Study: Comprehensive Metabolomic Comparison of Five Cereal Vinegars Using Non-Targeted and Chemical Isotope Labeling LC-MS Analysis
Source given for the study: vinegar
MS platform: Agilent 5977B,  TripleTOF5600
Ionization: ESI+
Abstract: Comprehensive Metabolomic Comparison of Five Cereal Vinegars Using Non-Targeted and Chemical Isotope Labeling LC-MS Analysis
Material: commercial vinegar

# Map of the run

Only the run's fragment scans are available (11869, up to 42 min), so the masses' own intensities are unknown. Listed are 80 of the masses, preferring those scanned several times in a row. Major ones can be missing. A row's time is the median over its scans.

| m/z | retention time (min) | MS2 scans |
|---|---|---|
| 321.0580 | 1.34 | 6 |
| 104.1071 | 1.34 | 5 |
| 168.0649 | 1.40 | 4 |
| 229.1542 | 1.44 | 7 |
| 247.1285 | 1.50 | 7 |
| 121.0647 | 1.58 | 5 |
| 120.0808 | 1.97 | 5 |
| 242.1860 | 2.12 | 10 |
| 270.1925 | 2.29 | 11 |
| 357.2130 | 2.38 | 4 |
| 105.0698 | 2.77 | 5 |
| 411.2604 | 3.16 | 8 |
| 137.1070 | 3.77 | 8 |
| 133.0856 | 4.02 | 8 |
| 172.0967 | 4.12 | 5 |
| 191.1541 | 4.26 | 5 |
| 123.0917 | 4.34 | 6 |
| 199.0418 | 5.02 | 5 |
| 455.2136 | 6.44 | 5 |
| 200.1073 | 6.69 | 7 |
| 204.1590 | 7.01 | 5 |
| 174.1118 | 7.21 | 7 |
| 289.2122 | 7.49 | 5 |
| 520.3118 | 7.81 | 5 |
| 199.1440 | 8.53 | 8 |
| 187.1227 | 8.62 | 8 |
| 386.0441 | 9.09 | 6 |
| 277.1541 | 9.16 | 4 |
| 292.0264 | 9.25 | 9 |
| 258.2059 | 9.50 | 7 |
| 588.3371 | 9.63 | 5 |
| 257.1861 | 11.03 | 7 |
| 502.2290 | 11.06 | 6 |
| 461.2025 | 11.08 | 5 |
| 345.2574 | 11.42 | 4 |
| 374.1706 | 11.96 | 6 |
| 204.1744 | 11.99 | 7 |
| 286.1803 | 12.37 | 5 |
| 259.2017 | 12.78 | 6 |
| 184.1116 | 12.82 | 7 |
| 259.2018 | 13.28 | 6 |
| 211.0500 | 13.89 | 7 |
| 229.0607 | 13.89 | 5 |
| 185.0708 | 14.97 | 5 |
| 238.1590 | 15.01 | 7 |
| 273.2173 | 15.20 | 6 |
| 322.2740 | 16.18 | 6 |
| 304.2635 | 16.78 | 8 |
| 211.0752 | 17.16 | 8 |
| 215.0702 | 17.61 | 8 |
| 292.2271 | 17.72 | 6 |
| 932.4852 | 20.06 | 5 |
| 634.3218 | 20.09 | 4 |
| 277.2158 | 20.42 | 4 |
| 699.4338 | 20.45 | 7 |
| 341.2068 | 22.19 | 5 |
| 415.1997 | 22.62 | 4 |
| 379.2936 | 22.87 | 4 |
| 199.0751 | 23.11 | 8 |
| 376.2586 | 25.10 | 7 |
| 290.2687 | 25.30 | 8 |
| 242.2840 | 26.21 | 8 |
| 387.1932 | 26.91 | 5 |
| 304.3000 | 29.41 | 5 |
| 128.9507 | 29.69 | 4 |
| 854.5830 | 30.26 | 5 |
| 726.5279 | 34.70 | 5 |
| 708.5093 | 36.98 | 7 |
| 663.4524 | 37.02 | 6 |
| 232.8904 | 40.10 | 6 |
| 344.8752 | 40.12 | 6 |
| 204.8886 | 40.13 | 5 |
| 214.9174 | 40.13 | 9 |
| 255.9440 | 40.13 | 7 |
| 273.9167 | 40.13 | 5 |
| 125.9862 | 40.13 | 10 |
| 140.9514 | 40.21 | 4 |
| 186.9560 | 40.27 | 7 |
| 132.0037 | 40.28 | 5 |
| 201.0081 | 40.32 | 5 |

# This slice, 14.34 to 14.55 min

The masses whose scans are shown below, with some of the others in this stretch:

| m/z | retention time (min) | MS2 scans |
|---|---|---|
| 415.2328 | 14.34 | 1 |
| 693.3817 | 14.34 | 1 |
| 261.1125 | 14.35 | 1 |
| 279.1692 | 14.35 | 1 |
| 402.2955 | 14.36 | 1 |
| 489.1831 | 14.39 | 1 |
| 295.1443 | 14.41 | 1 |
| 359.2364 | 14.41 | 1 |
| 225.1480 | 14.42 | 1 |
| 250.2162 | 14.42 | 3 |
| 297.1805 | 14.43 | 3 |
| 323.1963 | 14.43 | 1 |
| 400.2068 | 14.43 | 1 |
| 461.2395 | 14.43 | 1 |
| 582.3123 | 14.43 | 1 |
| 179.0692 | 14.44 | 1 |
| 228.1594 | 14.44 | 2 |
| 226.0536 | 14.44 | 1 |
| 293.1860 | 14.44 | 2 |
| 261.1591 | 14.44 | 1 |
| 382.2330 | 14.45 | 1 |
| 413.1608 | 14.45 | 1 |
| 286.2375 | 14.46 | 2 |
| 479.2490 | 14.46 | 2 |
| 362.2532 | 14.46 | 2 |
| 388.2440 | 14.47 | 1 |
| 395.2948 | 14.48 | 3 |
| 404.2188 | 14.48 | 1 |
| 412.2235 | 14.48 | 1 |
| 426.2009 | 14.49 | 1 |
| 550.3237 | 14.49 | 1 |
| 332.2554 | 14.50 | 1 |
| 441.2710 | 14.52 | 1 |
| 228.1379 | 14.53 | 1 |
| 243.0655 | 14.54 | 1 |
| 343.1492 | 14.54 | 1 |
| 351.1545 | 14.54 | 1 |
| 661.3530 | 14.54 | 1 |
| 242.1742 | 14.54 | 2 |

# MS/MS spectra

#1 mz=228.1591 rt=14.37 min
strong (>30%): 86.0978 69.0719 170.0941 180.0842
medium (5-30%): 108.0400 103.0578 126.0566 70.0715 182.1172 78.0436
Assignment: Composition C12H22NO3+; not identified further. A better scan would help confirm this.

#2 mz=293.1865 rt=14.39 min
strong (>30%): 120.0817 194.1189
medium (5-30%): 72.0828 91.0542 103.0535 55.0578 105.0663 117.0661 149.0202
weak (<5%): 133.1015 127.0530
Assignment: Composition C16H25N2O3+; not identified further. Confidence 1.00.
Assigned peaks: m/z 194.1189 C11H16NO2+ | m/z 133.1015 C10H13+ | m/z 120.0817 C8H10N+ | m/z 117.0661 C4H9N2O2+ | m/z 105.0663 C3H9N2O2+ | m/z 103.0535 C8H7+ | m/z 91.0542 C7H7+

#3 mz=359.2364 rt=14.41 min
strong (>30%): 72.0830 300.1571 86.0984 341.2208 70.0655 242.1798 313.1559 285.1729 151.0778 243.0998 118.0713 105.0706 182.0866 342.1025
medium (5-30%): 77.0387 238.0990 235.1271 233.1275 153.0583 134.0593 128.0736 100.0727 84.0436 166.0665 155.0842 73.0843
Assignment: Small ions: 105.0706 C8H9+, 77.0387 C6H5+, 70.0655 C4H8N+.

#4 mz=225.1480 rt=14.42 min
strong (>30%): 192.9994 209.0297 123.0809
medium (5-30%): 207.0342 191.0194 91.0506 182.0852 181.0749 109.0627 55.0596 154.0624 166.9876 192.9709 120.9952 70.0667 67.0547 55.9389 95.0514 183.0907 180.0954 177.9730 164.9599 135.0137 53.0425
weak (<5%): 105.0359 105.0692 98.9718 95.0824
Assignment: Tentative composition C13H21O3+. Some main peaks are unassigned, so the spectrum may be mixed.

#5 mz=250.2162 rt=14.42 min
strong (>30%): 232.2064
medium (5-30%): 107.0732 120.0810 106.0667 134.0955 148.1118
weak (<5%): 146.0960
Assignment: Composition C16H28NO+; not identified further. Confidence 1.00.
Assigned peaks: m/z 232.2064 C16H26N+ | m/z 148.1118 C10H14N+ | m/z 134.0955 C9H12N+ | m/z 120.0810 C8H10N+

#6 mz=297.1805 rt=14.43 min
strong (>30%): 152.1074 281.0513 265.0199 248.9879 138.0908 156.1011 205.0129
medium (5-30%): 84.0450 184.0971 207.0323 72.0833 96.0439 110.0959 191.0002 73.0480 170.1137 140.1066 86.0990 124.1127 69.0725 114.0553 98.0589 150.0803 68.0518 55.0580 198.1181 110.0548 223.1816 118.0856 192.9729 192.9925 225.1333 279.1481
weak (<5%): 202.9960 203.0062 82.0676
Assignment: Tentative composition C15H25N2O4+.

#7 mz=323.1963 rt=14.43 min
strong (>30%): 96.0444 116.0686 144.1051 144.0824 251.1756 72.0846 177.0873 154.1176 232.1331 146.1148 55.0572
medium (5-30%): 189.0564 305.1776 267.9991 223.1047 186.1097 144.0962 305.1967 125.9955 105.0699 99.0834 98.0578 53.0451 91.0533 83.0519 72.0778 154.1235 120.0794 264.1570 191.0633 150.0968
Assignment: Tentative composition C17H27N2O4+.

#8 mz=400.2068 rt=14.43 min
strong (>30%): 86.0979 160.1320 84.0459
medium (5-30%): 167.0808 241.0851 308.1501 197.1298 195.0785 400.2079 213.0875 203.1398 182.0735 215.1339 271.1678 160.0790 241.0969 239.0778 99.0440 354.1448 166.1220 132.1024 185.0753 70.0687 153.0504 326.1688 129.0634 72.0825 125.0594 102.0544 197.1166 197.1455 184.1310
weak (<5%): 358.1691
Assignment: Mass differences fit C8H13NO5 to 197.1298. Small ions: 102.0544 C4H8NO2+.

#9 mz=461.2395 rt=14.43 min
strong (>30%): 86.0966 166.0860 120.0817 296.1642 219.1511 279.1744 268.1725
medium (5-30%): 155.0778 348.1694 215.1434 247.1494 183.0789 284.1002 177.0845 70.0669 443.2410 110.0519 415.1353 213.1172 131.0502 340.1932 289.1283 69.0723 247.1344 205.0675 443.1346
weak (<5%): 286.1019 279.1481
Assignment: Tentative composition C23H33N4O6+. Confidence 0.80.
Assigned peaks: m/z 348.1694 C21H22N3O2+ | m/z 340.1932 C21H26NO3+ | m/z 296.1642 C19H22NO2+ | m/z 289.1283 C14H17N4O3+ | m/z 279.1744 C20H23O+ | m/z 279.1481 C18H19N2O+ | m/z 247.1494 C19H19+ | m/z 247.1344 C15H19O3+ | m/z 219.1511 C13H19N2O+ | m/z 215.1434 C15H19O+ | m/z 166.0860 C9H12NO2+ | m/z 131.0502 C9H7O+ | m/z 120.0817 C8H10N+ | m/z 86.0966 C5H12N+

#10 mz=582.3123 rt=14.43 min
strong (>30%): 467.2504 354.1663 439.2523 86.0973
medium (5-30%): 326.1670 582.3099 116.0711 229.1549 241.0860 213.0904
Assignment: C27H44N5O9+; most likely C27H43N5O9 as [M+H]+. No structure assigned. Confidence 0.87.
Assigned peaks: m/z 582.3099 C27H44N5O9+ precursor | m/z 467.2504 C22H35N4O7+ | m/z 354.1663 C16H24N3O6+ | m/z 326.1670 C10H24N5O7+ | m/z 241.0860 C15H13O3+ | m/z 229.1549 C11H21N2O3+ | m/z 213.0904 C14H13O2+ | m/z 116.0711 C5H10NO2+ | m/z 86.0973 C5H12N+

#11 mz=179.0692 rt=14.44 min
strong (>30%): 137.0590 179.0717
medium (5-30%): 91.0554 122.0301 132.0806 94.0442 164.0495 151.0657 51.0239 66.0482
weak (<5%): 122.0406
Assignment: Tentative composition C10H11O3+. This spectrum alone may not be enough to confirm it. Confidence 0.66.
Assigned peaks: m/z 179.0717 C10H11O3+ precursor | m/z 137.0590 C8H9O2+ | m/z 91.0554 C7H7+ | m/z 51.0239 C4H3+

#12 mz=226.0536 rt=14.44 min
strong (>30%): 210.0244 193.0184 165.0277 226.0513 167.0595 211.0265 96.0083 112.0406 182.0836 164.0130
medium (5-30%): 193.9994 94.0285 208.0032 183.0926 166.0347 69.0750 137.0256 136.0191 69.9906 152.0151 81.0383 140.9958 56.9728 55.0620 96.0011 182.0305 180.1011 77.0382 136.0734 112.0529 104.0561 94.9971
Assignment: Small ions: 112.0406 C5H6NO2+, 96.0083 C4H2NO2+.

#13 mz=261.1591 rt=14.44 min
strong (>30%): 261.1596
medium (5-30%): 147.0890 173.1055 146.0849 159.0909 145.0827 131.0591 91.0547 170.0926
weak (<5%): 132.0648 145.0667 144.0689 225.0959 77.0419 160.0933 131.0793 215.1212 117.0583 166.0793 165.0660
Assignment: C15H21N2O2+; most likely C15H20N2O2 as [M+H]+. No structure assigned.

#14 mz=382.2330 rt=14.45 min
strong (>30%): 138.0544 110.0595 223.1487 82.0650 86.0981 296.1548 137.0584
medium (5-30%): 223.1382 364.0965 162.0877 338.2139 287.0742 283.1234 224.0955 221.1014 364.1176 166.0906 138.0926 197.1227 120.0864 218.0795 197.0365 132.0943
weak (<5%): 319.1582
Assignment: C17H33N3NaO5+; most likely C17H33N3O5 as [M+Na]+. No structure assigned. Another ion of the same compound would help confirm this. Confidence 0.77.
Assigned peaks: m/z 162.0877 C5H12N3O3+ | m/z 138.0926 C8H12NO+ | m/z 138.0544 C7H8NO2+ | m/z 110.0595 C6H8NO+ | m/z 82.0650 C5H8N+

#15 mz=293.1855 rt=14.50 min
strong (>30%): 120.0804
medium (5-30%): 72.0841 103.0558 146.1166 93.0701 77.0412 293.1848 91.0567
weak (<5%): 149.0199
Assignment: [M+H]+ of C16H24N2O3; a weak lead is CCOC(=O)C(Cc1ccccc1)NC(=O)C(N)C(C)C or something close to it. A better scan would help confirm this. Confidence 0.69.
Assigned peaks: m/z 293.1848 C16H25N2O3+ precursor | m/z 146.1166 C7H16NO2+ | m/z 120.0804 C8H10N+ | m/z 93.0701 C7H9+

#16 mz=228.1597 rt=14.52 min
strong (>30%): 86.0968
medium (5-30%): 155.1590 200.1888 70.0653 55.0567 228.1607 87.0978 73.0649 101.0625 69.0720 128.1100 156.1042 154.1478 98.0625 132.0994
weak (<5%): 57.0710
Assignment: C12H22NO3+; most likely C12H21NO3 as [M+H]+. No structure assigned. Confidence 0.91.
Assigned peaks: m/z 228.1607 C12H22NO3+ precursor | m/z 86.0968 C5H12N+ | m/z 73.0649 C4H9O+ | m/z 70.0653 C4H8N+ | m/z 57.0710 C4H9+

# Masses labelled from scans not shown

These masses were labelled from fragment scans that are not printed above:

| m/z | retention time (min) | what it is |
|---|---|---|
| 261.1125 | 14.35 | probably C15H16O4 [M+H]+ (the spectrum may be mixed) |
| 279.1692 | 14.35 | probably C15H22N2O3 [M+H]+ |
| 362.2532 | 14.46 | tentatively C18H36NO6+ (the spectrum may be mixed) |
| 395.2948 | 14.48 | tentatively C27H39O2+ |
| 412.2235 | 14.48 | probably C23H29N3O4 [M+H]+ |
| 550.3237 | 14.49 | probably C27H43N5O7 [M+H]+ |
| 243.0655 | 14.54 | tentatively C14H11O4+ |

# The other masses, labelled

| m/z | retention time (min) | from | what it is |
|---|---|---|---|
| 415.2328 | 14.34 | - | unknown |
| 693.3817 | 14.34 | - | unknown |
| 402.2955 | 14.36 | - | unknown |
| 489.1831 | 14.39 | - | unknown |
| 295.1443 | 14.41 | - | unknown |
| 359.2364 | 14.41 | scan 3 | unknown |
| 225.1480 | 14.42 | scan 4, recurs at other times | tentatively C13H21O3+ (the spectrum may be mixed) (perhaps background, or a peak's tail) |
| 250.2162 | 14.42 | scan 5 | C16H28NO+ |
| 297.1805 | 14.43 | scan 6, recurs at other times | tentatively C15H25N2O4+ (perhaps background, or a peak's tail) |
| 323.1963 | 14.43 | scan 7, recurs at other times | tentatively C17H27N2O4+ (perhaps background, or a peak's tail) |
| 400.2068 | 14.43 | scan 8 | unknown |
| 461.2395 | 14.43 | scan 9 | tentatively C23H33N4O6+ |
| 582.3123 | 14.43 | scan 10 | probably C27H43N5O9 [M+H]+ |
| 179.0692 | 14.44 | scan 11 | tentatively C10H11O3+ |
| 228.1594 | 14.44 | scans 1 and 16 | probably C12H21NO3 [M+H]+ |
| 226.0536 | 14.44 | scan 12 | unknown |
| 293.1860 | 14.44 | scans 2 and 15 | tentatively CCOC(=O)C(Cc1ccccc1)NC(=O)C(N)C(C)C or an isomer, C16H24N2O3 [M+H]+ |
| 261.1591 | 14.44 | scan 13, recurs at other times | probably C15H20N2O2 [M+H]+ (perhaps background, or a peak's tail) |
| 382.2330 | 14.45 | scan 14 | probably C17H33N3O5 [M+Na]+ |
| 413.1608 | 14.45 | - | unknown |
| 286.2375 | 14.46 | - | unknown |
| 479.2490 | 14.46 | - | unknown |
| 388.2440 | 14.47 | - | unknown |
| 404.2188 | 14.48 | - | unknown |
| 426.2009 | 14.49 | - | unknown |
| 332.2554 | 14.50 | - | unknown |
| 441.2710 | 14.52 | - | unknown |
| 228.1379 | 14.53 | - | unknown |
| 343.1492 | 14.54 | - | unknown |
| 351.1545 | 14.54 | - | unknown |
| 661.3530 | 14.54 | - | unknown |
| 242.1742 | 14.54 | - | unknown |